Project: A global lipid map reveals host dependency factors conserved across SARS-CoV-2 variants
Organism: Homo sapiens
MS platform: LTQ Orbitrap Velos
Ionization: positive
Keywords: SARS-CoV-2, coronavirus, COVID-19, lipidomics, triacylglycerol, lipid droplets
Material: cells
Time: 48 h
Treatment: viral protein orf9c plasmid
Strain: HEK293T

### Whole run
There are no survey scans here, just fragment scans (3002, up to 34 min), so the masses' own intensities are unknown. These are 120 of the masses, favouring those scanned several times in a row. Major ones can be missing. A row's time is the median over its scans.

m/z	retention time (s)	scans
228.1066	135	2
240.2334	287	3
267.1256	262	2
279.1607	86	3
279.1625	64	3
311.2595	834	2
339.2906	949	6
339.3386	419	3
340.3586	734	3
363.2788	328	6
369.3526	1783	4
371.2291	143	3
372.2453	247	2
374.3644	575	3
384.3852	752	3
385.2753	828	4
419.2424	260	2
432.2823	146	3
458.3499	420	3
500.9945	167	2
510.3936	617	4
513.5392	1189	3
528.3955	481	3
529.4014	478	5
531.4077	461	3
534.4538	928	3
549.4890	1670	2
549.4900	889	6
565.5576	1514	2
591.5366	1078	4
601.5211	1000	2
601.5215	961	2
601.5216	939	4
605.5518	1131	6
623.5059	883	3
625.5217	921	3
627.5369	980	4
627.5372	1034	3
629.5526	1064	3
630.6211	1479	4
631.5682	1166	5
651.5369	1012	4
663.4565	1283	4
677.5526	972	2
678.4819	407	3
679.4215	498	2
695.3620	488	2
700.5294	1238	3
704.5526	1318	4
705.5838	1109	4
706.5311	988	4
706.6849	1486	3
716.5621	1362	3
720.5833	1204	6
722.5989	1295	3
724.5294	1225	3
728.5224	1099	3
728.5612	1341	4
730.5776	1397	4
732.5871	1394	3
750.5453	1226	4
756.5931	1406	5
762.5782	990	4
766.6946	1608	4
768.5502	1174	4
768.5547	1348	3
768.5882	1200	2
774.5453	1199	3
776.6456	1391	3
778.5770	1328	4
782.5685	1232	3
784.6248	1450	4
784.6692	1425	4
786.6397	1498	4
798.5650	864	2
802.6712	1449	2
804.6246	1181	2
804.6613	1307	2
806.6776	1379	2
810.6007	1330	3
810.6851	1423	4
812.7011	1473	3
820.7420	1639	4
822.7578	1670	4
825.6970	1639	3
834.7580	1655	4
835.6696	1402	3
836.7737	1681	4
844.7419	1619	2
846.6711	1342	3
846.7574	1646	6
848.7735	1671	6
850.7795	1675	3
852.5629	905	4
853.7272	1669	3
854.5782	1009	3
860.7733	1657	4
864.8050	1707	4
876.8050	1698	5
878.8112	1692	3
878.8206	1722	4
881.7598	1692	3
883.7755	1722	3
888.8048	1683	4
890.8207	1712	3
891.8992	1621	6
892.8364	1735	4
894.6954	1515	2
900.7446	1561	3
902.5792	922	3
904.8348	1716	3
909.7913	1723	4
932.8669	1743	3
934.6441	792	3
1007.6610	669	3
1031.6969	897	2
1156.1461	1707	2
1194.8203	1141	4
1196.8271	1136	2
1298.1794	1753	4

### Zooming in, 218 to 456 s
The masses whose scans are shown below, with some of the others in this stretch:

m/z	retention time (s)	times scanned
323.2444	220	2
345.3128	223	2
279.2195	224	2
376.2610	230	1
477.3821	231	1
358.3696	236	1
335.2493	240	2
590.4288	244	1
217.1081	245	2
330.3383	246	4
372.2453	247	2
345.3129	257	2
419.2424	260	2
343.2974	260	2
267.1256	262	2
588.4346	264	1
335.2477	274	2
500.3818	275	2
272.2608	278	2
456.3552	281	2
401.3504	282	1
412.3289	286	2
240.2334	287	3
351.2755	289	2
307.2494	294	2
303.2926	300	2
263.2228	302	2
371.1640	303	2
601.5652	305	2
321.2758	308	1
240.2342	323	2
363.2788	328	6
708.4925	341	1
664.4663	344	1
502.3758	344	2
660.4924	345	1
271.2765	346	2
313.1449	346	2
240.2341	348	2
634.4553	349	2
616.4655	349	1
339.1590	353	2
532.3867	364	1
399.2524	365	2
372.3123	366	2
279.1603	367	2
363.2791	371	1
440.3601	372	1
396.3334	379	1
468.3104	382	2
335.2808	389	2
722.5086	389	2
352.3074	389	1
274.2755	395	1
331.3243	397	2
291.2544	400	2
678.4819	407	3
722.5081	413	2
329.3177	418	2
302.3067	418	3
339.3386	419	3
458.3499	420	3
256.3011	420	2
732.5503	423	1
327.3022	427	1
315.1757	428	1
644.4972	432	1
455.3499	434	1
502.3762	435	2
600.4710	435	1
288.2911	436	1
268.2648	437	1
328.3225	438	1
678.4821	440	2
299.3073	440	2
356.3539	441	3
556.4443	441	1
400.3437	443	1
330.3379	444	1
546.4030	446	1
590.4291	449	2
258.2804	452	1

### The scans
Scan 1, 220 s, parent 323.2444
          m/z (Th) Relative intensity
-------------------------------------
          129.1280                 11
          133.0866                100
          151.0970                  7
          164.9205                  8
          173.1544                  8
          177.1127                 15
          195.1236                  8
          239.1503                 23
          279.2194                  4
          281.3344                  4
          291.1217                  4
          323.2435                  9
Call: C16H35O6+; most likely C16H34O6 as [M+H]+. No structure assigned. (p = 0.99).
Peak assignments:
- 129.1280 C8H17O+
- 133.0866 C6H13O3+
- 151.0970 C6H15O4+
- 173.1544 C10H21O2+
- 177.1127 C8H17O4+
- 195.1236 C8H19O5+
- 239.1503 C10H23O6+ (loss of C6H12)
- 323.2435 precursor

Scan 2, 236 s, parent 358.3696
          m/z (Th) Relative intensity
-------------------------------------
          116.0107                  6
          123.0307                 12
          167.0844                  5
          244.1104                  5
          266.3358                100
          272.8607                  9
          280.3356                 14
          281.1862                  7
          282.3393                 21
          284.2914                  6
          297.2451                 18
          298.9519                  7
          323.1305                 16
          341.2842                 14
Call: Ion formula probably C22H48NO2+. Much of the strong signal is not assigned to this ion.

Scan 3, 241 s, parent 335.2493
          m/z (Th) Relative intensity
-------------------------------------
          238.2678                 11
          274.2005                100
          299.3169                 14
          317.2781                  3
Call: Ion formula probably C23H31N2+. Much of the strong signal is not assigned to this ion.

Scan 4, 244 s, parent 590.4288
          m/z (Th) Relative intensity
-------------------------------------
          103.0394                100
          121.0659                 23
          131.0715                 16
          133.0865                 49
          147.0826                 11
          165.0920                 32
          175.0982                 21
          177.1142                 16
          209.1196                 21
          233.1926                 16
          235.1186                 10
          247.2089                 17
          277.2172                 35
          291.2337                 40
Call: [M+NH4]+ of C31H56O9; a weak lead is CCCCCCCCCc1ccc(OCCOCCOCCOCCOCCOCCOCCOCCO)cc1 or something close to it. (p = 0.51).
Ranked candidates for C31H56O9 [M+NH4]+:
- 13% CCCCCCCCCc1ccc(OCCOCCOCCOCCOCCOCCOCCOCCO)cc1
- 11% CCCCCCC(C)(C)c1ccc(OCCOCCOCCOCCOCCOCCOCCOCCO)cc1
- 76% not listed
Peak assignments:
- 103.0394 C4H7O3+
- 121.0659 C8H9O+
- 131.0715 C6H11O3+
- 165.0920 C10H13O2+
- 235.1186 C10H19O6+
- 277.2172 C18H29O2+
- 291.2337 C19H31O2+

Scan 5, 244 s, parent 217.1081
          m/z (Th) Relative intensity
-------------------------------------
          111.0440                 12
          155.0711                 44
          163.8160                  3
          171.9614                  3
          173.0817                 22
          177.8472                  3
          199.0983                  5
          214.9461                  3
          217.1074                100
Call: Ion formula probably C10H17O5+. This spectrum alone may not be enough to confirm it. (p = 0.62).
Ranked candidates:
- 7% bis(2-hydroxyethyl) hexanedioate, O=C(CCCCC(=O)OCCO)OCCO as [M+H-H2O]+
- 7% Lactone G (AA-DEG), O=C1CCCCC(=O)OCCOCCO1 as [M+H]+
- 5% 6-[2-(2-hydroxyethoxy)ethoxy]-6-oxohexanoic acid, O=C(O)CCCCC(=O)OCCOCCO as [M+H-H2O]+
- 81% not listed
Peak assignments:
- 111.0440 C6H7O2+
- 155.0711 C8H11O3+ (loss of C2H6O2)
- 173.0817 C8H13O4+ (loss of C2H4O)
- 199.0983 C10H15O4+ (loss of H2O)
- 217.1074 precursor

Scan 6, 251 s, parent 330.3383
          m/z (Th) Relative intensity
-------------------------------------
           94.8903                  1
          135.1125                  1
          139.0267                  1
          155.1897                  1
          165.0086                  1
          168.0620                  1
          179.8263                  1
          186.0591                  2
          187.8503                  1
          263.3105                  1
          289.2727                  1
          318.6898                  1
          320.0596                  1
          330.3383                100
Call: Ion formula probably C20H44NO2+. This scan alone may not settle the call.

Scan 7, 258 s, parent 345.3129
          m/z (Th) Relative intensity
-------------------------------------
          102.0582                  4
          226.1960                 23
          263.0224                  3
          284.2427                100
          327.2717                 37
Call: Ion formula probably C19H41N2O3+. This scan alone may not settle the call. Much of the strong signal is not assigned to this ion.

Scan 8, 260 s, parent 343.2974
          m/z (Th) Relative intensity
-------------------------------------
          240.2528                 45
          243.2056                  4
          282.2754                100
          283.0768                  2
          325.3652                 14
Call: Ion formula probably C19H39N2O3+. This scan alone may not settle the call. Much of the strong signal is not assigned to this ion.

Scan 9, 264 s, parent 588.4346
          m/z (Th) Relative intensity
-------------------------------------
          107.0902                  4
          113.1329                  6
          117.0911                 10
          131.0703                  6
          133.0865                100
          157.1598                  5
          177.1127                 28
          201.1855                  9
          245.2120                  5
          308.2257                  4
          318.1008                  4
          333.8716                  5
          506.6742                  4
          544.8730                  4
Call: Tentatively CCCCCCCCOCCOCCOCCOCCOCCOCCOCCOCCOCCOCCO (C28H58O11, [M+NH4]+). (p = 0.59).
Ranked candidates for C28H58O11 [M+NH4]+:
- 59% CCCCCCCCOCCOCCOCCOCCOCCOCCOCCOCCOCCOCCO
- 5% CCCCC(CC)COCCOCCOCCOCCOCCOCCOCCOCCOCCOCCO
- 36% not listed
Peak assignments:
- 113.1329 C8H17+
- 117.0911 C6H13O2+
- 131.0703 C6H11O3+
- 133.0865 C6H13O3+
- 157.1598 C10H21O+
- 177.1127 C8H17O4+
- 201.1855 C12H25O2+
- 245.2120 C14H29O3+

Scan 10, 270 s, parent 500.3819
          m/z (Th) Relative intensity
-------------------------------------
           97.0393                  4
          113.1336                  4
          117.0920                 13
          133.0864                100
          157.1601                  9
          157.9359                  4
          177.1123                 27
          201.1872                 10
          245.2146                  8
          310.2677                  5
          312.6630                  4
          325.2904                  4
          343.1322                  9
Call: C24H54NO9+; most likely C24H50O9 as [M+NH4]+. No structure assigned. (p = 0.97).
Ranked candidates for C24H50O9 [M+NH4]+:
- 47% CCCCCCCCOCCOCCOCCOCCOCCOCCOCCOCCO
- 9% CCCCC(CC)COCCOCCOCCOCCOCCOCCOCCOCCO
- 44% not listed
Peak assignments:
- 113.1336 C8H17+
- 117.0920 C6H13O2+
- 133.0864 C6H13O3+
- 157.1601 C10H21O+
- 177.1123 C8H17O4+

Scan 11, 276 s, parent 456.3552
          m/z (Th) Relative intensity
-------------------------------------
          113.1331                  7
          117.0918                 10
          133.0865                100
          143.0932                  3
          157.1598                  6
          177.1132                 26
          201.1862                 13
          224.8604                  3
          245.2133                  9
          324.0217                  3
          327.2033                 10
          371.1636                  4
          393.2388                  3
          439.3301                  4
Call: C22H50NO8+; most likely C22H46O8 as [M+NH4]+. No structure assigned. (p = 0.98).
Peak assignments:
- 113.1331 C8H17+
- 117.0918 C6H13O2+
- 133.0865 C6H13O3+
- 157.1598 C10H21O+
- 177.1132 C8H17O4+
- 201.1862 C12H25O2+
- 327.2033 C14H31O8+

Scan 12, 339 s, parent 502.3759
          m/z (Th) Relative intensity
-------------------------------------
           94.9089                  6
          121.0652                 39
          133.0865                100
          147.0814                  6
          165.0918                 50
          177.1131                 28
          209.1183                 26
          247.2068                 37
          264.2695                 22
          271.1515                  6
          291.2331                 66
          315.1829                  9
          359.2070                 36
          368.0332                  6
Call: The ion is C27H52NO7+. (p = 1.00).
Peak assignments:
- 121.0652 C8H9O+
- 147.0814 C10H11O+
- 165.0918 C10H13O2+
- 209.1183 C12H17O3+
- 247.2068 C17H27O+
- 264.2695 C18H34N+
- 359.2070 C18H31O7+

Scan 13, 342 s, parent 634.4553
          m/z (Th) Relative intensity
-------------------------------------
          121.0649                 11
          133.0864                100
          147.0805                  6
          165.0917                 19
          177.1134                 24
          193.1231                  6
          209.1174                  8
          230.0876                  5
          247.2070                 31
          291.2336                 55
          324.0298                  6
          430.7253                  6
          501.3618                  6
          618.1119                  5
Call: Nonoxynol-9, CCCCCCCCCc1ccc(OCCOCCOCCOCCOCCOCCOCCOCCOCCO)cc1 or a close isomer (C33H60O10, [M+NH4]+). (p = 0.98). Class: Phenol ethers.
Ranked candidates for C33H60O10 [M+NH4]+:
- 37% Nonoxynol-9, CCCCCCCCCc1ccc(OCCOCCOCCOCCOCCOCCOCCOCCOCCO)cc1
- 6% CCC(C)CC(C)(CC)c1ccc(OCCOCCOCCOCCOCCOCCOCCOCCOCCO)cc1
- 5% CCC(C)CCC(CC)c1ccc(OCCOCCOCCOCCOCCOCCOCCOCCOCCO)cc1
- 4% CCCCCCC(C)(C)c1ccc(OCCOCCOCCOCCOCCOCCOCCOCCOCCO)cc1
- 48% not listed
Peak assignments:
- 121.0649 C8H9O+
- 133.0864 C6H13O3+
- 147.0805 C10H11O+
- 165.0917 C10H13O2+
- 177.1134 C8H17O4+
- 193.1231 C12H17O2+
- 209.1174 C12H17O3+
- 230.0876 C6H16NO8+
- 247.2070 C17H27O+
- 291.2336 C19H31O2+

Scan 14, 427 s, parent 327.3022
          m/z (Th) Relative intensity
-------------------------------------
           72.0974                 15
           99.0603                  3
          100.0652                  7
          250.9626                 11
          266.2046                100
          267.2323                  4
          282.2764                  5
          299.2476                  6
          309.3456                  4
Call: Ion formula probably C19H39N2O2+. This scan alone may not settle the call. Much of the strong signal is not assigned to this ion.

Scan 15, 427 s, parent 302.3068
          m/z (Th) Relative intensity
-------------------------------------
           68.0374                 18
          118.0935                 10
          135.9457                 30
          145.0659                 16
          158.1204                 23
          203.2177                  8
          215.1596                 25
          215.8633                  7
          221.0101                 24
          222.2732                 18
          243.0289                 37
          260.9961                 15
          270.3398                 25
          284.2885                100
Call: Ion formula probably C18H40NO2+. Much of the strong signal is not assigned to this ion.

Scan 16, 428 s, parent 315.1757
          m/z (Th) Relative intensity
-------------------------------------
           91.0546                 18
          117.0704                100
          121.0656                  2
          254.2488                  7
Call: Candidate ion formulas, none certain: C23H23O+, score 0.88. Assuming C23H23O+: fragments: 117.0704 C9H9+, 91.0546 C7H7+.

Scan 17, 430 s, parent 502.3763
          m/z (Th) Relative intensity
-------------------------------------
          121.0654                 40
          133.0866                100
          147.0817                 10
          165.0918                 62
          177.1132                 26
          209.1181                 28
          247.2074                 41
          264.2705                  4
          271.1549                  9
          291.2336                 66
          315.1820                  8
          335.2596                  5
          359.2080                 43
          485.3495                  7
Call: [M+NH4]+ of C27H48O7; a weak lead is CCCCCCCCCc1ccc(OCCOCCOCCOCCOCCOCCO)cc1 or something close to it. (p = 0.52).
Ranked candidates for C27H48O7 [M+NH4]+:
- 37% CCCCCCCCCc1ccc(OCCOCCOCCOCCOCCOCCO)cc1
- 29% CCCCCCC(C)(C)c1ccc(OCCOCCOCCOCCOCCOCCO)cc1
- 4% CCC(C)CCC(CC)c1ccc(OCCOCCOCCOCCOCCOCCO)cc1
- 30% not listed
Peak assignments:
- 121.0654 C8H9O+
- 147.0817 C10H11O+
- 165.0918 C10H13O2+
- 209.1181 C12H17O3+
- 247.2074 C17H27O+
- 271.1549 C14H23O5+
- 315.1820 C16H27O6+
- 359.2080 C18H31O7+
- 485.3495 C27H49O7+ (loss of NH3)

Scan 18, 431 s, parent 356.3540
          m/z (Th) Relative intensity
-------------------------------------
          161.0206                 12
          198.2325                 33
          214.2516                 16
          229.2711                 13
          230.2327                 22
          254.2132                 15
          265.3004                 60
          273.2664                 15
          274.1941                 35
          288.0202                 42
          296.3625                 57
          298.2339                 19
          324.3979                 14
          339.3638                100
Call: The ion is C22H46NO2+. This scan alone may not settle the call. Much of the strong signal is not assigned to this ion.

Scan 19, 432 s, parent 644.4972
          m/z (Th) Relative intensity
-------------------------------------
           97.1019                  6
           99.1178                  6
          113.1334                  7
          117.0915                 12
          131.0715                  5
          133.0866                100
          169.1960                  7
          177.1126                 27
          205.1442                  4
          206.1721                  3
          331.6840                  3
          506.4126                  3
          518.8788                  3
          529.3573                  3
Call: [M+NH4]+ of C32H66O11; a weak lead is CCCCCCCCCCCCOCCOCCOCCOCCOCCOCCOCCOCCOCCOCCO or something close to it. (p = 0.67).
Peak assignments:
- 97.1019 C7H13+
- 99.1178 C7H15+
- 113.1334 C8H17+
- 117.0915 C6H13O2+
- 131.0715 C6H11O3+
- 133.0866 C6H13O3+
- 169.1960 C12H25+
- 177.1126 C8H17O4+
- 205.1442 C10H21O4+

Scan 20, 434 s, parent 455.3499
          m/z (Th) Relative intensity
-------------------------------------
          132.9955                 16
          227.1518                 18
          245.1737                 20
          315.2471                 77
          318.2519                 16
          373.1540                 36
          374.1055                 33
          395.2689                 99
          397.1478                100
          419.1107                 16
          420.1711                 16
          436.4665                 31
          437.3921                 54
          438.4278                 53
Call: Ion formula probably C25H47N2O5+. This scan alone may not settle the call. Much of the strong signal is not assigned to this ion.

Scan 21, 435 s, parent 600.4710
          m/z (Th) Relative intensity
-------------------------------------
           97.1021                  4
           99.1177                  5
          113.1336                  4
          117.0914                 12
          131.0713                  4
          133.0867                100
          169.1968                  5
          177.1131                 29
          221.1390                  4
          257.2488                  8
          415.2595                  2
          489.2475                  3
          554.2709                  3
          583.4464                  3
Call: [M+NH4]+ of C30H62O10; probably Polidocanol, CCCCCCCCCCCCOCCOCCOCCOCCOCCOCCOCCOCCOCCO or a near isomer. (p = 0.75). Class: Organooxygen compounds.
Peak assignments:
- 97.1021 C7H13+
- 99.1177 C7H15+
- 117.0914 C6H13O2+
- 133.0867 C6H13O3+
- 177.1131 C8H17O4+
- 257.2488 C16H33O2+

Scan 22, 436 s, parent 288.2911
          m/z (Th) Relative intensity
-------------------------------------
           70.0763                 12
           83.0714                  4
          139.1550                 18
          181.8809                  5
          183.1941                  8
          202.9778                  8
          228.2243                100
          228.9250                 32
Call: Ion formula probably C17H38NO2+. Much of the strong signal is not assigned to this ion.

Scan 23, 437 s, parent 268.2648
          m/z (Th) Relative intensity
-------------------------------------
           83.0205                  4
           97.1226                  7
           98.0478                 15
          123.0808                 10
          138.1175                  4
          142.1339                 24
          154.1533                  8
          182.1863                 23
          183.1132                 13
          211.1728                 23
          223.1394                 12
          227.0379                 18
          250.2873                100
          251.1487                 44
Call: Ion formula probably C17H34NO+. This scan alone may not settle the call. Much of the strong signal is not assigned to this ion.

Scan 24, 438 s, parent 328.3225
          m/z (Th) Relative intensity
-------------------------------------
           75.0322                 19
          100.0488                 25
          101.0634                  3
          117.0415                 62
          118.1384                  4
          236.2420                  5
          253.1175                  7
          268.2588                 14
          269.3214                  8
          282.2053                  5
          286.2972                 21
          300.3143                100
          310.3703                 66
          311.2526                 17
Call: The ion is C20H42NO2+. Much of the strong signal is not assigned to this ion.

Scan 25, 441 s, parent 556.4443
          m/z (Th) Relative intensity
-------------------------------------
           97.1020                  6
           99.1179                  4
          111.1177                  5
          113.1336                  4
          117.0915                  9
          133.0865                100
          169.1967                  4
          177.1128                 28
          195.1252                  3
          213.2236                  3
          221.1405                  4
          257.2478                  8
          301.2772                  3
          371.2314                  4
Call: [M+NH4]+ of C28H58O9; probably Octaethylene glycol monododecyl ether, CCCCCCCCCCCCOCCOCCOCCOCCOCCOCCOCCOCCO or a near isomer. (p = 0.70).
Peak assignments:
- 97.1020 C7H13+
- 111.1177 C8H15+
- 113.1336 C8H17+
- 117.0915 C6H13O2+
- 133.0865 C6H13O3+
- 169.1967 C12H25+
- 177.1128 C8H17O4+
- 257.2478 C16H33O2+

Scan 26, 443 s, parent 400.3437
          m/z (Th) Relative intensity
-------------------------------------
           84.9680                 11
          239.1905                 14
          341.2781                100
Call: Ion formula probably C23H46NO4+. Much of the strong signal is not assigned to this ion.

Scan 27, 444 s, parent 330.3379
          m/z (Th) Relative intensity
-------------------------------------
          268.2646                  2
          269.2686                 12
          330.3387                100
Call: The ion is C20H44NO2+. This scan alone may not settle the call.

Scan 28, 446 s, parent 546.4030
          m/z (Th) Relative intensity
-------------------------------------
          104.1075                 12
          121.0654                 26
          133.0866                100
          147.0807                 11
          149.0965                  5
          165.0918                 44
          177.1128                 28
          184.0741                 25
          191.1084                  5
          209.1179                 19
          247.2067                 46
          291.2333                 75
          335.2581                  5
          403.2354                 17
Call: [M+NH4]+ of C29H52O8; a weak lead is CCCCCCCCCc1ccc(OCCOCCOCCOCCOCCOCCOCCO)cc1 or something close to it. (p = 0.51).
Ranked candidates for C29H52O8 [M+NH4]+:
- 21% CCCCCCCCCc1ccc(OCCOCCOCCOCCOCCOCCOCCO)cc1
- 17% CCCCCCC(C)(C)c1ccc(OCCOCCOCCOCCOCCOCCOCCO)cc1
- 62% not listed
Peak assignments:
- 121.0654 C8H9O+
- 147.0807 C10H11O+
- 149.0965 C10H13O+
- 165.0918 C10H13O2+
- 191.1084 C12H15O2+
- 209.1179 C12H17O3+
- 247.2067 C17H27O+
- 291.2333 C19H31O2+
- 403.2354 C20H35O8+

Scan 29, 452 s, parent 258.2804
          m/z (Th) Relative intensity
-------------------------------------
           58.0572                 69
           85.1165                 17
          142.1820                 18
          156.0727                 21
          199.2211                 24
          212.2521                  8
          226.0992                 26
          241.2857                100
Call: Ion formula probably C16H36NO+. This scan alone may not settle the call. Much of the strong signal is not assigned to this ion.

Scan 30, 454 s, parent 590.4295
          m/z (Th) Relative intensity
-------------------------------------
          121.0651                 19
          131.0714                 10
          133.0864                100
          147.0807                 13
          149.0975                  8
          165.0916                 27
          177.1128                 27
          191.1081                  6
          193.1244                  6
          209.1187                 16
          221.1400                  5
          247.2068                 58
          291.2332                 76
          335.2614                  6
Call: [M+NH4]+ of C31H56O9; a weak lead is CCCCCCCCCc1ccc(OCCOCCOCCOCCOCCOCCOCCOCCO)cc1 or something close to it. (p = 0.52).
Ranked candidates for C31H56O9 [M+NH4]+:
- 29% CCCCCCCCCc1ccc(OCCOCCOCCOCCOCCOCCOCCOCCO)cc1
- 4% CCC(C)CCC(CC)c1ccc(OCCOCCOCCOCCOCCOCCOCCOCCO)cc1
- 4% CCCCCCC(C)(C)c1ccc(OCCOCCOCCOCCOCCOCCOCCOCCO)cc1
- 3% CCCCC(CCCC)c1ccc(OCCOCCOCCOCCOCCOCCOCCOCCO)cc1
- 60% not listed
Peak assignments:
- 121.0651 C8H9O+
- 131.0714 C6H11O3+
- 147.0807 C10H11O+
- 149.0975 C10H13O+
- 165.0916 C10H13O2+
- 191.1081 C12H15O2+
- 209.1187 C12H17O3+
- 247.2068 C17H27O+
- 291.2332 C19H31O2+

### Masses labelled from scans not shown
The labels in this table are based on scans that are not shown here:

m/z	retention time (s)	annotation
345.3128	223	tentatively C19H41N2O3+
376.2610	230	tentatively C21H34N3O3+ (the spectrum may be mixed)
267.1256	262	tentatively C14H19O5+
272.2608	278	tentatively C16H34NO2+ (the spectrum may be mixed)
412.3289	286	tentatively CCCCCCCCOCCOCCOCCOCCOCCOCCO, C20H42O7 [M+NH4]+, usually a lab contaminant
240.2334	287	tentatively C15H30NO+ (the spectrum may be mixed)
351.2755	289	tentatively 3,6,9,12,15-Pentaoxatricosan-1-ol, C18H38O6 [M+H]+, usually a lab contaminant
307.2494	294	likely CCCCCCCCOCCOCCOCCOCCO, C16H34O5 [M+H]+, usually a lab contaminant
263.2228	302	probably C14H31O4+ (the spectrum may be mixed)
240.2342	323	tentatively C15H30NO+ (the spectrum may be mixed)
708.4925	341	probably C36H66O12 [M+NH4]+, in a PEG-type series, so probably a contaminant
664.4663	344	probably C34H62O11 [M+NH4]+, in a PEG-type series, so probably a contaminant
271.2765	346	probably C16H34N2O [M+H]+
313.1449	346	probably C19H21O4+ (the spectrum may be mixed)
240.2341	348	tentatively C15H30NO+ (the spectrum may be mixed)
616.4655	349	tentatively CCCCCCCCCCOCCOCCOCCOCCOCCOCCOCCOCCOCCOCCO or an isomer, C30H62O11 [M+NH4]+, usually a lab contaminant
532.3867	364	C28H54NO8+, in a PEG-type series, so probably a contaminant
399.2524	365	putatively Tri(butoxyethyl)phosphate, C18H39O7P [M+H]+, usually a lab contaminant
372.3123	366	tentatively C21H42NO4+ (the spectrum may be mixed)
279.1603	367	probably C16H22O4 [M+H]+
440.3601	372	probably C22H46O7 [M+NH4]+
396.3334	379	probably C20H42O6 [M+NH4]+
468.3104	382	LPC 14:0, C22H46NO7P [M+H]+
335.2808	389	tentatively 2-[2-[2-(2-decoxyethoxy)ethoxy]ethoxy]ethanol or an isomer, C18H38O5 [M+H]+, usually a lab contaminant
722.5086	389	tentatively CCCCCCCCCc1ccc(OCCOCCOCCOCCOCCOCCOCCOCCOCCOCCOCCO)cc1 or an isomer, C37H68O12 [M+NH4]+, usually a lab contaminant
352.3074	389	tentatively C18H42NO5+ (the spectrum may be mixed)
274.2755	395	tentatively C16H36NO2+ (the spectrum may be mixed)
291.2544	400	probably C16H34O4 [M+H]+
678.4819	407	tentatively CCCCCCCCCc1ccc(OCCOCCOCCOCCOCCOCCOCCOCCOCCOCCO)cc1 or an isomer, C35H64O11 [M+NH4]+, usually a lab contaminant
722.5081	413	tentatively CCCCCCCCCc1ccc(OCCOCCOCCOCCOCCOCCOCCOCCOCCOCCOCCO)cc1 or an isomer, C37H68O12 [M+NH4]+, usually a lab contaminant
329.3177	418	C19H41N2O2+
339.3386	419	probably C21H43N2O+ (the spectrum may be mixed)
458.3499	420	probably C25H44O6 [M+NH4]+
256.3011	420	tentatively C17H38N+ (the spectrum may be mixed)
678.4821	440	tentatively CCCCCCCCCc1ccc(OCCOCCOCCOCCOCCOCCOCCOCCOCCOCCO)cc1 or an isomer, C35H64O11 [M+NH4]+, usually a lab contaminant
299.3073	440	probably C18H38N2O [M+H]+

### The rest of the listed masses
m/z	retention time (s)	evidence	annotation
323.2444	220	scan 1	probably C16H34O6 [M+H]+
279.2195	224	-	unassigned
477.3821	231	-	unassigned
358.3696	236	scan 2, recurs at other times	tentatively C22H48NO2+ (the spectrum may be mixed) (perhaps background, or a peak's tail)
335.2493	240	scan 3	tentatively C23H31N2+ (the spectrum may be mixed)
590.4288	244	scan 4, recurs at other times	tentatively CCCCCCCCCc1ccc(OCCOCCOCCOCCOCCOCCOCCOCCO)cc1 or an isomer, C31H56O9 [M+NH4]+, usually a lab contaminant (perhaps background, or a peak's tail)
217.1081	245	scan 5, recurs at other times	tentatively C10H17O5+ (perhaps background, or a peak's tail)
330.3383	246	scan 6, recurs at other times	tentatively C20H44NO2+ (perhaps background, or a peak's tail)
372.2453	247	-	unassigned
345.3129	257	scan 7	tentatively C19H41N2O3+ (the spectrum may be mixed)
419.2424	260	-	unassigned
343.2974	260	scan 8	tentatively C19H39N2O3+ (the spectrum may be mixed)
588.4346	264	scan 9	tentatively CCCCCCCCOCCOCCOCCOCCOCCOCCOCCOCCOCCOCCO, C28H58O11 [M+NH4]+, usually a lab contaminant
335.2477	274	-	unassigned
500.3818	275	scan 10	probably C24H50O9 [M+NH4]+, in a PEG-type series, so probably a contaminant
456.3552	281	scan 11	probably C22H46O8 [M+NH4]+, in a PEG-type series, so probably a contaminant
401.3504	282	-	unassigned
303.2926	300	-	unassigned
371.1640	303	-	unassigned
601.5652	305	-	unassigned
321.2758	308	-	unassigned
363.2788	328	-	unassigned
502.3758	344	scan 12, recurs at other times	C27H52NO7+ (perhaps background, or a peak's tail)
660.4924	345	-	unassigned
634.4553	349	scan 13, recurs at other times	Nonoxynol-9 or an isomer, C33H60O10 [M+NH4]+, usually a lab contaminant (perhaps background, or a peak's tail)
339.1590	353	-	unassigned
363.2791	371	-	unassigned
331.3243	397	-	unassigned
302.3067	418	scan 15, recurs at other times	tentatively C18H40NO2+ (the spectrum may be mixed) (perhaps background, or a peak's tail)
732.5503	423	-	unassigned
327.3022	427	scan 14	tentatively C19H39N2O2+ (the spectrum may be mixed)
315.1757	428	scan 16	unassigned
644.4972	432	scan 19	tentatively CCCCCCCCCCCCOCCOCCOCCOCCOCCOCCOCCOCCOCCOCCO or an isomer, C32H66O11 [M+NH4]+, usually a lab contaminant
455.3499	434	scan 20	tentatively C25H47N2O5+ (the spectrum may be mixed)
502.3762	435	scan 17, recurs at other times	tentatively CCCCCCCCCc1ccc(OCCOCCOCCOCCOCCOCCO)cc1 or an isomer, C27H48O7 [M+NH4]+, usually a lab contaminant (perhaps background, or a peak's tail)
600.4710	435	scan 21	likely Polidocanol or an isomer, C30H62O10 [M+NH4]+, usually a lab contaminant
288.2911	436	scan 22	tentatively C17H38NO2+ (the spectrum may be mixed)
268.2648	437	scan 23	tentatively C17H34NO+ (the spectrum may be mixed)
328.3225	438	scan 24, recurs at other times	probably C20H42NO2+ (the spectrum may be mixed) (perhaps background, or a peak's tail)
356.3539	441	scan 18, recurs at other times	probably C22H46NO2+ (the spectrum may be mixed) (perhaps background, or a peak's tail)
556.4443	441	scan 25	likely Octaethylene glycol monododecyl ether or an isomer, C28H58O9 [M+NH4]+, usually a lab contaminant
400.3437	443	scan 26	tentatively C23H46NO4+ (the spectrum may be mixed)
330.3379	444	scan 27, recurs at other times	probably C20H44NO2+ (perhaps background, or a peak's tail)
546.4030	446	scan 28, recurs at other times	tentatively CCCCCCCCCc1ccc(OCCOCCOCCOCCOCCOCCOCCO)cc1 or an isomer, C29H52O8 [M+NH4]+, usually a lab contaminant (perhaps background, or a peak's tail)
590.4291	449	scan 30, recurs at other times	tentatively CCCCCCCCCc1ccc(OCCOCCOCCOCCOCCOCCOCCOCCO)cc1 or an isomer, C31H56O9 [M+NH4]+, usually a lab contaminant (perhaps background, or a peak's tail)
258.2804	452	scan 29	tentatively C16H36NO+ (the spectrum may be mixed)